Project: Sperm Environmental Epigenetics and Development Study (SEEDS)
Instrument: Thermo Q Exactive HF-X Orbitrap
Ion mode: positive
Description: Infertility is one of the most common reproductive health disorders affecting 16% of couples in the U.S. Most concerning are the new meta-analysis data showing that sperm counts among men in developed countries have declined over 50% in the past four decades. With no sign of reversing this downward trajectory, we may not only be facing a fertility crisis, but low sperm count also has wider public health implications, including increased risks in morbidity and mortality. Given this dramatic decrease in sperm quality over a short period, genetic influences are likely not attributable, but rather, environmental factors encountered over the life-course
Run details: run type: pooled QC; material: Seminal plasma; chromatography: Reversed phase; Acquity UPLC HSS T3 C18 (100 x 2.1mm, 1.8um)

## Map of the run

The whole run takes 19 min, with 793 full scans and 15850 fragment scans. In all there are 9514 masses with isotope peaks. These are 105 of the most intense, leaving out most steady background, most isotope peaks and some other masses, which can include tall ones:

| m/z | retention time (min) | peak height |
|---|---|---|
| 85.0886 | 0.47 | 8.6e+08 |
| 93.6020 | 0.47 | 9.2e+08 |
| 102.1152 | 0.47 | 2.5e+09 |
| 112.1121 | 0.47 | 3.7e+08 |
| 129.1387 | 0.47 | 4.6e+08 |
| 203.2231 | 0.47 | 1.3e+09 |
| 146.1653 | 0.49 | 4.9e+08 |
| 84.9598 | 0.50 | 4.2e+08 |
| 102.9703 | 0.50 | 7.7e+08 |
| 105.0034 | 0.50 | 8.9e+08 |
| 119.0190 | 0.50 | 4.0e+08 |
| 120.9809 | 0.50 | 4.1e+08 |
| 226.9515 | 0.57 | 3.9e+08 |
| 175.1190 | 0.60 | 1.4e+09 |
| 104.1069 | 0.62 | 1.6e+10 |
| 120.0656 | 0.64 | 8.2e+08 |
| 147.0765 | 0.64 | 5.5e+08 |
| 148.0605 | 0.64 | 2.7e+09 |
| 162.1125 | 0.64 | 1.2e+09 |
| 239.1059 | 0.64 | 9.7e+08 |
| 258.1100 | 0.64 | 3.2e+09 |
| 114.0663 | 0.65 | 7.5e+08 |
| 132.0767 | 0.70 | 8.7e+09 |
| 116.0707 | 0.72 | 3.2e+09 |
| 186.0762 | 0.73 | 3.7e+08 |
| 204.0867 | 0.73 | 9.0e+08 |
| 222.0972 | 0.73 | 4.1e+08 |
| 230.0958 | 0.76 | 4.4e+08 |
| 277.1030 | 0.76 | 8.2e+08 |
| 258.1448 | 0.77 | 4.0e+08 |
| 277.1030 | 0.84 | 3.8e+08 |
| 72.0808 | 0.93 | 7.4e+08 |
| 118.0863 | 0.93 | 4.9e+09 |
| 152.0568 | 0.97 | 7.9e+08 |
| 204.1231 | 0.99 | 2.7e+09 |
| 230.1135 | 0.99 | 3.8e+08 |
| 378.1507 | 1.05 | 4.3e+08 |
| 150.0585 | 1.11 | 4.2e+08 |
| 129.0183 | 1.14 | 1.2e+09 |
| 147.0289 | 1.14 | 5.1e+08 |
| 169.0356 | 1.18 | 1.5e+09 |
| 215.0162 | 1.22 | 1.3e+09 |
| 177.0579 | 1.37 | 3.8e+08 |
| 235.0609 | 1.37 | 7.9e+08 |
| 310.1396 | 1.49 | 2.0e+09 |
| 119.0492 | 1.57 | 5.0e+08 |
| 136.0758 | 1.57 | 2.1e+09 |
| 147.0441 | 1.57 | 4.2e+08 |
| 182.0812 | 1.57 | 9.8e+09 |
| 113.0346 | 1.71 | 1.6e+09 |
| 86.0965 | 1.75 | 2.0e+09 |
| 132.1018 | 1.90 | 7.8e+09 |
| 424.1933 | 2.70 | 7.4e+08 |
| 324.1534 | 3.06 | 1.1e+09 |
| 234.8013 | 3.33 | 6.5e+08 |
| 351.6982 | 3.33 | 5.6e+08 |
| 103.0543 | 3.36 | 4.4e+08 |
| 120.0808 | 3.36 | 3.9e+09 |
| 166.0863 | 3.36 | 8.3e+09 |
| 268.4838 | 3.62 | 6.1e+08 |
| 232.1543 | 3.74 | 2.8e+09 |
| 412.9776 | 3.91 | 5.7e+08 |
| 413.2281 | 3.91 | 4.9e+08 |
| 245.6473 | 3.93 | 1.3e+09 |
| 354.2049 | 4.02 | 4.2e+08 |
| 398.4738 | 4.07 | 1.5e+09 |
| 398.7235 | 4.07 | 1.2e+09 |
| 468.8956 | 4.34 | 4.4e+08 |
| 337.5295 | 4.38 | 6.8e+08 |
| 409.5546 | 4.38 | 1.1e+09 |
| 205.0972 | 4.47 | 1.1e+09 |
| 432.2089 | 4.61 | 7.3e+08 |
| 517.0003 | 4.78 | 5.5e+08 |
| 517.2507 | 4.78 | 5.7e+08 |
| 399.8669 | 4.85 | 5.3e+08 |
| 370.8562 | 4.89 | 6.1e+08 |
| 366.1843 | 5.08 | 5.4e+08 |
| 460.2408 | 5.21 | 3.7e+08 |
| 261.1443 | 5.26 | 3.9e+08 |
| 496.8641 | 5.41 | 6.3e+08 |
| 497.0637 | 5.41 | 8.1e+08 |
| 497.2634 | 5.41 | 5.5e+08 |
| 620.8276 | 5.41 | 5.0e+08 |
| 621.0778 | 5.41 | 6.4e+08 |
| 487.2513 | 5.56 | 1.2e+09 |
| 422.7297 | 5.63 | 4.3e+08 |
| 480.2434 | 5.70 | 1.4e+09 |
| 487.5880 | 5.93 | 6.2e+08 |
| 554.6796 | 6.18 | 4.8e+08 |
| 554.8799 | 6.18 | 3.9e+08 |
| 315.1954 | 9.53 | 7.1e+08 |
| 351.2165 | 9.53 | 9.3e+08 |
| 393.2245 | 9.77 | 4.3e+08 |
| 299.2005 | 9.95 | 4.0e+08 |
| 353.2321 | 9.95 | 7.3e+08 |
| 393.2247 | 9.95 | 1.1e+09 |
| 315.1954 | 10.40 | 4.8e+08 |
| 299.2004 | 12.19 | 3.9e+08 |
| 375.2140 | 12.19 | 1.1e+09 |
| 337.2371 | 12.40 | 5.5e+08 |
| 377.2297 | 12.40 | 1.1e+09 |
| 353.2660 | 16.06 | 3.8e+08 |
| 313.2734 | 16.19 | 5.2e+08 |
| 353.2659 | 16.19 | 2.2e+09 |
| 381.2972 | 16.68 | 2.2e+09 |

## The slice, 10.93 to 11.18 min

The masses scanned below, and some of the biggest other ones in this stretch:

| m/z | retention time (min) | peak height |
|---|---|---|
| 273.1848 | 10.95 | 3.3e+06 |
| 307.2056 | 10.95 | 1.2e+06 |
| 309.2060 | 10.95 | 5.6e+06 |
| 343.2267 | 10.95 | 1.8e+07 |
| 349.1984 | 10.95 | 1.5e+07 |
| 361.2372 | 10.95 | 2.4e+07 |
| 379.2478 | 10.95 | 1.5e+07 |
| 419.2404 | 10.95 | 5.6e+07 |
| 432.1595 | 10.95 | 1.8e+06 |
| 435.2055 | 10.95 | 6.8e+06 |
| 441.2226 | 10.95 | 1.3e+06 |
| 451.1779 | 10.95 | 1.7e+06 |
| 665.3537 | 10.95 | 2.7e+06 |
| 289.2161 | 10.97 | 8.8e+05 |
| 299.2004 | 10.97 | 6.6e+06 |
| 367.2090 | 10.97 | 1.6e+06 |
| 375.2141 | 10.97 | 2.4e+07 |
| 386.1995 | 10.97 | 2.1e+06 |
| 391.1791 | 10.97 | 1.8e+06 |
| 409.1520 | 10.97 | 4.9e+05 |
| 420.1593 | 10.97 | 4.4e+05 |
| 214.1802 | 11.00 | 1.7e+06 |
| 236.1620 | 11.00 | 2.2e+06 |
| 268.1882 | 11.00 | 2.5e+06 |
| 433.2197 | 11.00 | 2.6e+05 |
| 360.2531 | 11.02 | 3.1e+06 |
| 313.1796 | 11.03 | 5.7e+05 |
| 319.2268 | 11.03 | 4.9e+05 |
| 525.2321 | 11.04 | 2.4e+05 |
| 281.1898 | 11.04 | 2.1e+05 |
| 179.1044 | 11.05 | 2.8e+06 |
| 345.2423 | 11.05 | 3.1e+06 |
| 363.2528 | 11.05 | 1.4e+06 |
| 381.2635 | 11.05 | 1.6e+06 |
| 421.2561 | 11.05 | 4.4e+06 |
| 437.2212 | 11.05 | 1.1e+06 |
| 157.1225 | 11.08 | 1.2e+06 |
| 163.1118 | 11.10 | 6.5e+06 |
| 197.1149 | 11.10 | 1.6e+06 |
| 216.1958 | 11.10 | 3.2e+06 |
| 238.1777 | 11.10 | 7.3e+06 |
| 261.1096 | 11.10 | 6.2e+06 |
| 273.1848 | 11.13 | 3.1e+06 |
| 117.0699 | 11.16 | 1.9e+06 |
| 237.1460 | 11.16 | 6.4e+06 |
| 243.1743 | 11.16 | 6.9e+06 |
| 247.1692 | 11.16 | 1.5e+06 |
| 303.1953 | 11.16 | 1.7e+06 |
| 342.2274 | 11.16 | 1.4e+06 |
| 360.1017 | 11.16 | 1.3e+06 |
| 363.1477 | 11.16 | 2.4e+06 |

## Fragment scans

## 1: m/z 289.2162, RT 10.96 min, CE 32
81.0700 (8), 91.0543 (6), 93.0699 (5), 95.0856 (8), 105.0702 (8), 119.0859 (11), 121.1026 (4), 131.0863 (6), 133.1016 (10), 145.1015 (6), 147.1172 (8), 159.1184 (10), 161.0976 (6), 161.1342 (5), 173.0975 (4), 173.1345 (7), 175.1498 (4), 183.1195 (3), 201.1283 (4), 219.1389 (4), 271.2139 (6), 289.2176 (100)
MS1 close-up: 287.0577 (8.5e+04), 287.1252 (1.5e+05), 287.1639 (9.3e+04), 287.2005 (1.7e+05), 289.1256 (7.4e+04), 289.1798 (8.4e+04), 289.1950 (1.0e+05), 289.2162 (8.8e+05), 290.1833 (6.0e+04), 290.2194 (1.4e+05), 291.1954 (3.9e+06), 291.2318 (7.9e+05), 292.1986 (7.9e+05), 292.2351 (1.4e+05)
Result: Composition C19H29O2+; not identified further.
Peak assignments:
- 81.0700 C6H9+
- 91.0543 C7H7+
- 93.0699 C7H9+
- 95.0856 C7H11+
- 105.0702 C8H9+
- 119.0859 C9H11+
- 131.0863 C10H11+
- 133.1016 C10H13+
- 145.1015 C11H13+
- 147.1172 C11H15+
- 201.1283 C14H17O+ (C5H12O lost)
- 219.1389 C14H19O2+ (C5H10 lost)
- 289.2176 C19H29O2+ (precursor)

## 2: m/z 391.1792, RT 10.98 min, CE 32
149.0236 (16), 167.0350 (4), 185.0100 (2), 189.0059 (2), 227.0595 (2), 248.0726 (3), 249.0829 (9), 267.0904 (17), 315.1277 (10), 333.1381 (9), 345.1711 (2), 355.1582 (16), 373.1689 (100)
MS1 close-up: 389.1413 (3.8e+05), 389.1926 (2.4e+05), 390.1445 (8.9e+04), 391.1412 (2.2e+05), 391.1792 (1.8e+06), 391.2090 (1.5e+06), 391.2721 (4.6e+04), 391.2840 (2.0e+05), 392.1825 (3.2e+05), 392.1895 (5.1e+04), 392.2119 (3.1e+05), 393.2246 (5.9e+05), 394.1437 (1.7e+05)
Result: Mass differences fit H2O to 373.1689. The spectrum may be mixed.

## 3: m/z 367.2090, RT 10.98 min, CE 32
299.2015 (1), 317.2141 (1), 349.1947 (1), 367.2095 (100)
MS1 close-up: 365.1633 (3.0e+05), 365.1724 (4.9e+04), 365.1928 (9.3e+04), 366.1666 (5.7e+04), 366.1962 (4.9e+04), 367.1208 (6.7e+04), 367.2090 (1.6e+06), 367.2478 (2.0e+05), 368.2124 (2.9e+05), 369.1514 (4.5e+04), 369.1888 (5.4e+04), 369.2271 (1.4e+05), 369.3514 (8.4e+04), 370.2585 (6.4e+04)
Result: Ion formula probably C18H32NaO6+. A better scan would help confirm this.

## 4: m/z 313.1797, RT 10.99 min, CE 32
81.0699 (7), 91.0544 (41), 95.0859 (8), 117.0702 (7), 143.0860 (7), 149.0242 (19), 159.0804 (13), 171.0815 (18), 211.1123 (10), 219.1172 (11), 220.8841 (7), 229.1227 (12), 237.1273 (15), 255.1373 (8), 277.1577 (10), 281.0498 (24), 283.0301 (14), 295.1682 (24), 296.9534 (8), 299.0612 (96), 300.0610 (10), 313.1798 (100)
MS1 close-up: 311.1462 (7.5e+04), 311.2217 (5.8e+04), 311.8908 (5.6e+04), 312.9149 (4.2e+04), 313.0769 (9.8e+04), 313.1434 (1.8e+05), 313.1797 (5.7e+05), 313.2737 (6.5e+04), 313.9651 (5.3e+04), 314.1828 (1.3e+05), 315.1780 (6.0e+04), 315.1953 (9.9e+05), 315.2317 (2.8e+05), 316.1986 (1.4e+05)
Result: Mass differences fit H2O to 295.1682, 2 H2O to 277.1577. Fragments with one fitting formula: 143.0860 C11H11+, 117.0702 C9H9+, 95.0859 C7H11+, 91.0544 C7H7+, 81.0699 C6H9+.

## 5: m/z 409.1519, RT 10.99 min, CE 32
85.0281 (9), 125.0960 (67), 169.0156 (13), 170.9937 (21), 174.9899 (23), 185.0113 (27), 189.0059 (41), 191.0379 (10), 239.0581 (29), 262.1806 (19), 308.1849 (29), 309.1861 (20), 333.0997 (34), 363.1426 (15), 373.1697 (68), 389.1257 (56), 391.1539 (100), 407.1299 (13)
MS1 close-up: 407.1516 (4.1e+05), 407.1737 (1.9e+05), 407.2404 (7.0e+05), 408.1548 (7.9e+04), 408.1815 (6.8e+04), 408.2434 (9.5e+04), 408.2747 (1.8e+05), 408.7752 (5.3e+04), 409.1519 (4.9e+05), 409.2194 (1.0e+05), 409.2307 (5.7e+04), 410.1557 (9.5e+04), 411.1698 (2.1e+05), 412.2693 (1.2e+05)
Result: Fragments with one fitting formula: 125.0960 C8H13O+, 85.0281 C4H5O2+.

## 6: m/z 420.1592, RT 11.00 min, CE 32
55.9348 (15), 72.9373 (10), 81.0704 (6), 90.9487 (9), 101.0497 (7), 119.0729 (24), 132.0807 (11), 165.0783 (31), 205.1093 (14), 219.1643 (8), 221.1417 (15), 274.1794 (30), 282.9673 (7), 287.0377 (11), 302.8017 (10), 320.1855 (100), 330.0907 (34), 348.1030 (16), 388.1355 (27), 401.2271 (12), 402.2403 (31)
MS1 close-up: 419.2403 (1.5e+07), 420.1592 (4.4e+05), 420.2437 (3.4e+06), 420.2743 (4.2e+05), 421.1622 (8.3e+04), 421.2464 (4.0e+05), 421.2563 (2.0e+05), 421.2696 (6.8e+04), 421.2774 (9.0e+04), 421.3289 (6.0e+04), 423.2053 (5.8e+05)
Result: Reads as iron adduct ion (FeC18H35NO4Cl+). A better scan would help confirm this. The spectrum may be mixed.

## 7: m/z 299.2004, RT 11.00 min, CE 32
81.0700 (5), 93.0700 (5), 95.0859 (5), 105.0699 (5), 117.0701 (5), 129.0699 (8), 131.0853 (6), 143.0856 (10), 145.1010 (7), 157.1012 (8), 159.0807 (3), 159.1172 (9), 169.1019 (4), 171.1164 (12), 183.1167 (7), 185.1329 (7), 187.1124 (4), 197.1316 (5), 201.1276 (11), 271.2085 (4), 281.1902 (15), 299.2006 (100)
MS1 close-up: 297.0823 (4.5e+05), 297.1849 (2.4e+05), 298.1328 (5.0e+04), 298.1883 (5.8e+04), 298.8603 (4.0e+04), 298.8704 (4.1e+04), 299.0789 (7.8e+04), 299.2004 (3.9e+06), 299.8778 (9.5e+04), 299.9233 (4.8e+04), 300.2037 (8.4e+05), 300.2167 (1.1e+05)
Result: Composition C20H27O2+; not identified further.
Peak assignments:
- 81.0700 C6H9+
- 93.0700 C7H9+
- 95.0859 C7H11+
- 105.0699 C8H9+
- 117.0701 C9H9+
- 129.0699 C10H9+
- 131.0853 C10H11+
- 143.0856 C11H11+
- 145.1010 C11H13+
- 157.1012 C12H13+
- 159.0807 C11H11O+
- 159.1172 C12H15+
- 169.1019 C13H13+
- 171.1164 C13H15+
- 183.1167 C14H15+
- 185.1329 C14H17+
- 187.1124 C13H15O+
- 201.1276 C14H17O+ (C6H10O lost)
- 281.1902 C20H25O+ (H2O lost)
- 299.2006 C20H27O2+ (precursor)

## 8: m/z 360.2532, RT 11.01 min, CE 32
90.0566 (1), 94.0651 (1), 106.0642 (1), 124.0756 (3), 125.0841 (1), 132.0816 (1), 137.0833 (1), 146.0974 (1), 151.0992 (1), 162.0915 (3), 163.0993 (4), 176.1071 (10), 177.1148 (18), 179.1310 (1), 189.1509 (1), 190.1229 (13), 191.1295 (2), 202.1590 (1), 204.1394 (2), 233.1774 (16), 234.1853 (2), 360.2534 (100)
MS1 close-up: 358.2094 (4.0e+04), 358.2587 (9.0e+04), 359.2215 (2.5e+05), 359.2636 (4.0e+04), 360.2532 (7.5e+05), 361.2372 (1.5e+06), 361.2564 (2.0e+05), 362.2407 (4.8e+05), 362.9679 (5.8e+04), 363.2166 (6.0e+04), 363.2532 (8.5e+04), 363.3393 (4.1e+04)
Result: Composition C22H34NO3+; not identified further.
Peak assignments:
- 94.0651 C6H8N+
- 124.0756 C7H10NO+
- 132.0816 C9H10N+
- 146.0974 C10H12N+
- 162.0915 C10H12NO+
- 163.0993 C10H13NO+•
- 176.1071 C11H14NO+
- 190.1229 C12H16NO+
- 202.1590 C14H20N+
- 204.1394 C13H18NO+
- 233.1774 C15H23NO+•
- 234.1853 C15H24NO+
- 360.2534 C22H34NO3+ (precursor)

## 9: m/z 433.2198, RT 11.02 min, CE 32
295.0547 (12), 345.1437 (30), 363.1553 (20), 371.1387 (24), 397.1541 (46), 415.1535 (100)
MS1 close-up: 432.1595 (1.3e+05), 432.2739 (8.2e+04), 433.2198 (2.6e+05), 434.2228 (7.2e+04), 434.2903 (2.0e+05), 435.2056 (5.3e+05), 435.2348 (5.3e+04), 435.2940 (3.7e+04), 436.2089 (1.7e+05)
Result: Ion formula probably C22H34NaO7+. This ion alone may not settle the call.

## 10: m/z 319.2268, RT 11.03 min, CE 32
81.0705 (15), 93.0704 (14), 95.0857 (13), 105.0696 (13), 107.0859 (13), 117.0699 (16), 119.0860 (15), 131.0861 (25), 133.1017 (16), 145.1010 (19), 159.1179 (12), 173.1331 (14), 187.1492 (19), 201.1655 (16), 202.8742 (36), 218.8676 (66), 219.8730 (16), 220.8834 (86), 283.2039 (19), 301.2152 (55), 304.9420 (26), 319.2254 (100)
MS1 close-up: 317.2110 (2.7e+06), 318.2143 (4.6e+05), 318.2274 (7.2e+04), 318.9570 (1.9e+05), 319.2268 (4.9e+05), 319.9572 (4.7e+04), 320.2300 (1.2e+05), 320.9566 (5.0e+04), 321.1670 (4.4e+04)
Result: Composition C20H31O3+; not identified further.

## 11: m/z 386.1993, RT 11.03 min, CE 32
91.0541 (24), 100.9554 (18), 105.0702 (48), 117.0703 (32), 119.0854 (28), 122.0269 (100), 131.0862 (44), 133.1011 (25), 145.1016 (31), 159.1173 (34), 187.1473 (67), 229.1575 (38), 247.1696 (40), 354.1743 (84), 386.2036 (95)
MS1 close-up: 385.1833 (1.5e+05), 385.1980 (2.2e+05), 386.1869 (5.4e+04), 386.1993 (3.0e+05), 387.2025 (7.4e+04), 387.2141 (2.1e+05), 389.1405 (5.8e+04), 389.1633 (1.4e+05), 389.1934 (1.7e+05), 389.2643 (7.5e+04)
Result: Mass differences fit CH4O to 354.1743. Fragments with one fitting formula: 159.1173 C12H15+, 145.1016 C11H13+, 133.1011 C10H13+, 131.0862 C10H11+, 119.0854 C9H11+, 117.0703 C9H9+, 105.0702 C8H9+, 91.0541 C7H7+.

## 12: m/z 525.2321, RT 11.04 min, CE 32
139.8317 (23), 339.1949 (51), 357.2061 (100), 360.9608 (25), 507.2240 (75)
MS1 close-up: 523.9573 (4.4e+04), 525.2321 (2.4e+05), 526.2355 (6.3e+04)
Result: Level 4: C26H36O11 | [M+H]+.
Peak assignments:
- 339.1949 C22H27O3+
- 357.2061 C22H29O4+
- 507.2240 C26H35O10+ (H2O lost)

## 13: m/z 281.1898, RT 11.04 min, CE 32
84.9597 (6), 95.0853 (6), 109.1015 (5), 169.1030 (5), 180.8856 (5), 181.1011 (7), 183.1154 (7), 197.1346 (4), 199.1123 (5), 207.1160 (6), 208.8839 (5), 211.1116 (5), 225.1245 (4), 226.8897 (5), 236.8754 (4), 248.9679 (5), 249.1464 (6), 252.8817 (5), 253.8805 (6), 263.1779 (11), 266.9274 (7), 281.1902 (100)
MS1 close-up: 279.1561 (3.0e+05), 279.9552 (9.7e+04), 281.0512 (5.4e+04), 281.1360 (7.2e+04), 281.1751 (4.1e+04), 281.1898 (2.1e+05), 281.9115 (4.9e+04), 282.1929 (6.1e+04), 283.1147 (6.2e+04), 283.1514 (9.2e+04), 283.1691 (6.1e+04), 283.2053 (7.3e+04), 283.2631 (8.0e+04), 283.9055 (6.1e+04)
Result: Composition C20H25O+; not identified further. A better scan would help confirm this. The spectrum may be mixed.

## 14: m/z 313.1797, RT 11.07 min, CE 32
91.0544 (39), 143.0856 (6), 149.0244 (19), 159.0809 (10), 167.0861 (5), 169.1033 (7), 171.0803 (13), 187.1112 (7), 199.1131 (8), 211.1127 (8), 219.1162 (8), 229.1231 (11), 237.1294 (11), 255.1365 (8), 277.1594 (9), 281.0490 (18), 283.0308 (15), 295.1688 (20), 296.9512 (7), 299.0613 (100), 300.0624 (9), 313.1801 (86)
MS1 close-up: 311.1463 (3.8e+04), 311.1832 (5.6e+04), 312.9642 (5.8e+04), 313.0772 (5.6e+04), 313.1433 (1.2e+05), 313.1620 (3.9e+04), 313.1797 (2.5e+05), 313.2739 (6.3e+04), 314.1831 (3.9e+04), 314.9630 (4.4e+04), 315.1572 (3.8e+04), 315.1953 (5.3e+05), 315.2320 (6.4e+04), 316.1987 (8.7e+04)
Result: Fragments with one fitting formula: 167.0861 C13H11+, 143.0856 C11H11+, 91.0544 C7H7+. The spectrum may be mixed.

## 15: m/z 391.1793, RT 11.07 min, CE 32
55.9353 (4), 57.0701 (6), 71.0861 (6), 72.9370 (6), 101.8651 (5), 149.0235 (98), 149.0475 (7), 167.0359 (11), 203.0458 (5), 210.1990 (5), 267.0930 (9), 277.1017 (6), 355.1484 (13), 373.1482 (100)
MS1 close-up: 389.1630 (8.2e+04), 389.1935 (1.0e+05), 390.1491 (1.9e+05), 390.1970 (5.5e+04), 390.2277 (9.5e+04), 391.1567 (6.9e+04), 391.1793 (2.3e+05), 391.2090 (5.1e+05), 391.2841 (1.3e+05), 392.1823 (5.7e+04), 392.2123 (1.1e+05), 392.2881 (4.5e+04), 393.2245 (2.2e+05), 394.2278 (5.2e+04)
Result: Fragments with one fitting formula: 71.0861 C5H11+, 57.0701 C4H9+. The spectrum may be mixed.

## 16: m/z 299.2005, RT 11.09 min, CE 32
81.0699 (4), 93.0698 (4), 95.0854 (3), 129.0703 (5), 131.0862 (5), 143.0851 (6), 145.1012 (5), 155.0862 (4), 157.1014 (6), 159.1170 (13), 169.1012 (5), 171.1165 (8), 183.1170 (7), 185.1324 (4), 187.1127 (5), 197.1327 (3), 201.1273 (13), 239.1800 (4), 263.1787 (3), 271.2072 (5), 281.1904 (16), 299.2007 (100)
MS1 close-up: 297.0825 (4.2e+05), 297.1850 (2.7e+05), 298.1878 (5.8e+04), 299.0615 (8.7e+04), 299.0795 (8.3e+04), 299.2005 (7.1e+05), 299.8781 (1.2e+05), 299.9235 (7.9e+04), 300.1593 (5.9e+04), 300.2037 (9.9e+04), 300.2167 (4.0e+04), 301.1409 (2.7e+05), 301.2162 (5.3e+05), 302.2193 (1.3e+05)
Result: Composition C20H27O2+; not identified further.
Peak assignments:
- 81.0699 C6H9+
- 93.0698 C7H9+
- 95.0854 C7H11+
- 129.0703 C10H9+
- 131.0862 C10H11+
- 143.0851 C11H11+
- 145.1012 C11H13+
- 155.0862 C12H11+
- 157.1014 C12H13+
- 159.1170 C12H15+
- 169.1012 C13H13+
- 171.1165 C13H15+
- 183.1170 C14H15+
- 185.1324 C14H17+
- 187.1127 C13H15O+
- 197.1327 C15H17+
- 201.1273 C14H17O+ (C6H10O lost)
- 239.1800 C18H23+ (C2H4O2 lost)
- 263.1787 C20H23+ (2 H2O lost)
- 281.1904 C20H25O+ (H2O lost)
- 299.2007 C20H27O2+ (precursor)

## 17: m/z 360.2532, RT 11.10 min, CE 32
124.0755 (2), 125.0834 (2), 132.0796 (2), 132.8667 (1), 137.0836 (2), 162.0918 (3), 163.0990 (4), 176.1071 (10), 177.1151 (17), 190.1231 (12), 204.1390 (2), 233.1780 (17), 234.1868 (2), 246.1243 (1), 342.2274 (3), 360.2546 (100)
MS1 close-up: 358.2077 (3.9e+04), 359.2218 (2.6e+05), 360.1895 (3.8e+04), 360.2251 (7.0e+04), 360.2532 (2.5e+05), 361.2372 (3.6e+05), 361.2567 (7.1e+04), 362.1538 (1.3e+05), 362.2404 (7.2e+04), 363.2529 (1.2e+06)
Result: Composition C22H34NO3+; not identified further.
Peak assignments:
- 124.0755 C7H10NO+
- 137.0836 C8H11NO+•
- 162.0918 C10H12NO+
- 163.0990 C10H13NO+•
- 176.1071 C11H14NO+
- 190.1231 C12H16NO+
- 204.1390 C13H18NO+
- 233.1780 C15H23NO+•
- 360.2546 C22H34NO3+ (precursor)

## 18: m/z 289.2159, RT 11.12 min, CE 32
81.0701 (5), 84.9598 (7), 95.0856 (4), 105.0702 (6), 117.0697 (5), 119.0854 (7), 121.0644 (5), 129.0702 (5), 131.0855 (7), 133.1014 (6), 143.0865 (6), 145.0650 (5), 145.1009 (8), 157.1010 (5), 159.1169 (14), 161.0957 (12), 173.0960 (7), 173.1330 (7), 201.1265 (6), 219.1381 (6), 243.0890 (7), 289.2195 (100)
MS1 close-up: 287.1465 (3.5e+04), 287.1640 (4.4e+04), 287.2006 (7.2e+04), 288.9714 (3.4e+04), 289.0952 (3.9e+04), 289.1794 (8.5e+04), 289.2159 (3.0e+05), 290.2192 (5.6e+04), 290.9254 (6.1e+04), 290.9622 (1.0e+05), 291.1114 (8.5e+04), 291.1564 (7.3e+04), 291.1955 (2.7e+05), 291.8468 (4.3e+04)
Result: Ranked ion formulas (unconfirmed): C19H29O2+, score 0.82. Assuming C19H29O2+: fragment formulas: 219.1381 C14H19O2+, 173.1330 C13H17+, 173.0960 C12H13O+, 161.0957 C11H13O+, 159.1169 C12H15+, 157.1010 C12H13+, 145.1009 C11H13+, 145.0650 C10H9O+, 143.0865 C11H11+, 133.1014 C10H13+, 131.0855 C10H11+, 129.0702 C10H9+, 121.0644 C8H9O+, 119.0854 C9H11+, 117.0697 C9H9+, 105.0702 C8H9+, 95.0856 C7H11+, 81.0701 C6H9+.

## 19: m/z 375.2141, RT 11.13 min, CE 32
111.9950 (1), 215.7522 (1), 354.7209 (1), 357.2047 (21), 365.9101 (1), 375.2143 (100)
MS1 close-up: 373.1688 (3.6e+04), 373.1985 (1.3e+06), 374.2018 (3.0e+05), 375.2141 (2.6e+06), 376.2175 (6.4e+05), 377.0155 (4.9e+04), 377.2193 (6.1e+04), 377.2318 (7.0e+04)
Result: Tentatively Prostaglandin E2, CCCCCC(O)C=CC1C(O)CC(=O)C1CC=CCCCC(=O)O or a related isomer (C20H32O5, [M+Na]+). Likely class: Fatty Acyls.
Peak assignments:
- 357.2047 C20H30NaO4+ (H2O lost)
- 375.2143 C20H32NaO5+ (precursor)
Candidates for C20H32O5 [M+Na]+, with the chance of each:
- Prostaglandin E2, CCCCCC(O)C=CC1C(O)CC(=O)C1CC=CCCCC(=O)O: 41%
- PGI2, CCCCCC(O)C=CC1C(O)CC2OC(=CCCCC(=O)O)CC21: 22%
- PGD2 (LMFA03010004), CCCCCC(O)C=CC1C(=O)CC(O)C1CC=CCCCC(=O)O: 9%
- CCCCCC1C(=O)CC(O)C1C=CC(O)CC=CCCCC(=O)O: 4%
- Prostaglandin H2, CCCCCC(O)C=CC1C2CC(OO2)C1CC=CCCCC(=O)O: 4%
- other: 20%

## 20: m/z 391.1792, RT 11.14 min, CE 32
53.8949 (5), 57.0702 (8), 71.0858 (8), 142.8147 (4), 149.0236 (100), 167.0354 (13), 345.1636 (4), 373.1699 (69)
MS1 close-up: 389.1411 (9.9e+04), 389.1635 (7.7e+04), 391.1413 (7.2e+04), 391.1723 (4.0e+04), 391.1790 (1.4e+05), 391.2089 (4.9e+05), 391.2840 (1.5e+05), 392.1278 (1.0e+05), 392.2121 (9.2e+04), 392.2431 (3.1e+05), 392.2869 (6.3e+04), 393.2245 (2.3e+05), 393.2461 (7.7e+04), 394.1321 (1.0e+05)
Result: Mass differences fit H2O to 373.1699. Fragments with one fitting formula: 71.0858 C5H11+, 57.0702 C4H9+. Ranked ion formulas (unconfirmed): C19H27N4O3S+, score 0.22. The spectrum may be mixed.

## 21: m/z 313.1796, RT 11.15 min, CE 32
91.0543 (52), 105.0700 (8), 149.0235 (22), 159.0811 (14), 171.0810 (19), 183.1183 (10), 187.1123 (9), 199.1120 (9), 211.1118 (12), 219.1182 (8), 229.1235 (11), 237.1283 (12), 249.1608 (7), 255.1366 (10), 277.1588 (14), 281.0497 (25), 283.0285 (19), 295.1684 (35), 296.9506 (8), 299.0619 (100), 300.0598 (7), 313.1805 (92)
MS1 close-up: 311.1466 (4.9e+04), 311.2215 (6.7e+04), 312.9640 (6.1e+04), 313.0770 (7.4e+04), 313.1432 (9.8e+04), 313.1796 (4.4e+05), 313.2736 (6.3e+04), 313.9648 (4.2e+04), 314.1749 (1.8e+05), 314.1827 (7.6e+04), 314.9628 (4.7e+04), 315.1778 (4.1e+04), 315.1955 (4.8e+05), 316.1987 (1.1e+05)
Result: Mass differences fit H2O to 295.1684, 2 H2O to 277.1588. Fragments with one fitting formula: 105.0700 C8H9+, 91.0543 C7H7+.

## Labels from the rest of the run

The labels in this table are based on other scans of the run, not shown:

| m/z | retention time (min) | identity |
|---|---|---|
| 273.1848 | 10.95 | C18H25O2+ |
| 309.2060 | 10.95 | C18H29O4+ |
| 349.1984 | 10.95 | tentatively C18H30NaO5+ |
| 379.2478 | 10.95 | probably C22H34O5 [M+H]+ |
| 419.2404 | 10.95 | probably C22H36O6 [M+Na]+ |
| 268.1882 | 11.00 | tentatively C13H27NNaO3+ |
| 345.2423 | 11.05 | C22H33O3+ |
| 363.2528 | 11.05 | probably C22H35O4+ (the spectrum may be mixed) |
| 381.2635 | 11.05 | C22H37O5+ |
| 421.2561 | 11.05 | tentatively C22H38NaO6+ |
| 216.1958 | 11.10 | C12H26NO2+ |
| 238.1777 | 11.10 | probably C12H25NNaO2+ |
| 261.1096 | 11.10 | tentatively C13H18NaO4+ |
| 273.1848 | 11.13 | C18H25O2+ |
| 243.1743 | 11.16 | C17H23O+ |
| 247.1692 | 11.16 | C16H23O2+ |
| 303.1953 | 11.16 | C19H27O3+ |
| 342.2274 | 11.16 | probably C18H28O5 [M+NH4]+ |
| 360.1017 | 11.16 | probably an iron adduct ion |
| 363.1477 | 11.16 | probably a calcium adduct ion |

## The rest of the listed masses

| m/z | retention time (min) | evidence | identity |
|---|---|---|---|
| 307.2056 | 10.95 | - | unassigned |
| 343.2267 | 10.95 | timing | probably [M+H-2H2O]+ of the molecule that gives 379.2478 (C22H34O5) |
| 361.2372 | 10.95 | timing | probably [M+H-H2O]+ of the molecule that gives 379.2478 (C22H34O5) |
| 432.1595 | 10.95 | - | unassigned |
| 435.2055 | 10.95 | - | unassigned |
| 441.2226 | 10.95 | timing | probably [M+2Na-H]+ of the molecule that gives 419.2404 (C22H36O6) |
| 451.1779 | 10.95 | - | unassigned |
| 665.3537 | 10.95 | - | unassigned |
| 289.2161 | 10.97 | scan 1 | C19H29O2+ |
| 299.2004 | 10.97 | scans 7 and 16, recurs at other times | C20H27O2+ (perhaps background, or a peak's tail) |
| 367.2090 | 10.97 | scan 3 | tentatively C18H32NaO6+ |
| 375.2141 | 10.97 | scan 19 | tentatively Prostaglandin E2 or an isomer, C20H32O5 [M+Na]+ |
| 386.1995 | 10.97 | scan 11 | unassigned |
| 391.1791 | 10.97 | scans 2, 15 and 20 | unassigned |
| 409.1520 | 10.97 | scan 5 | unassigned |
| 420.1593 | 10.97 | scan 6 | probably an iron adduct ion |
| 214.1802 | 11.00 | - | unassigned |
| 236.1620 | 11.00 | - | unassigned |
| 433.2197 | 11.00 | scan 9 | tentatively C22H34NaO7+ |
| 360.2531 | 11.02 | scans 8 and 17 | C22H34NO3+ |
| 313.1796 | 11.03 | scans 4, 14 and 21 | unassigned |
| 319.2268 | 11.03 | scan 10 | probably C20H31O3+ |
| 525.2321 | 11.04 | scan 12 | probably C26H36O11 [M+H]+ |
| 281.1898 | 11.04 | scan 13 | probably C20H25O+ (the spectrum may be mixed) |
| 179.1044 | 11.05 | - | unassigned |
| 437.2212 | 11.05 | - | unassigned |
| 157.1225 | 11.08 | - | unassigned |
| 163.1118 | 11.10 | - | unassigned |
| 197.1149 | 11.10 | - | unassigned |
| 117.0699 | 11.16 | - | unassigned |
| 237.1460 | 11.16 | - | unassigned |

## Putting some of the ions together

- At 10.95 min, 2 masses probably come from one molecule, C22H36O6: 419.2404 [M+Na]+ and 441.2226 [M+2Na-H]+.
- At 10.95 min, 3 masses probably come from one molecule, C22H34O5: 379.2478 [M+H]+, 361.2372 [M+H-H2O]+ and 343.2267 [M+H-2H2O]+.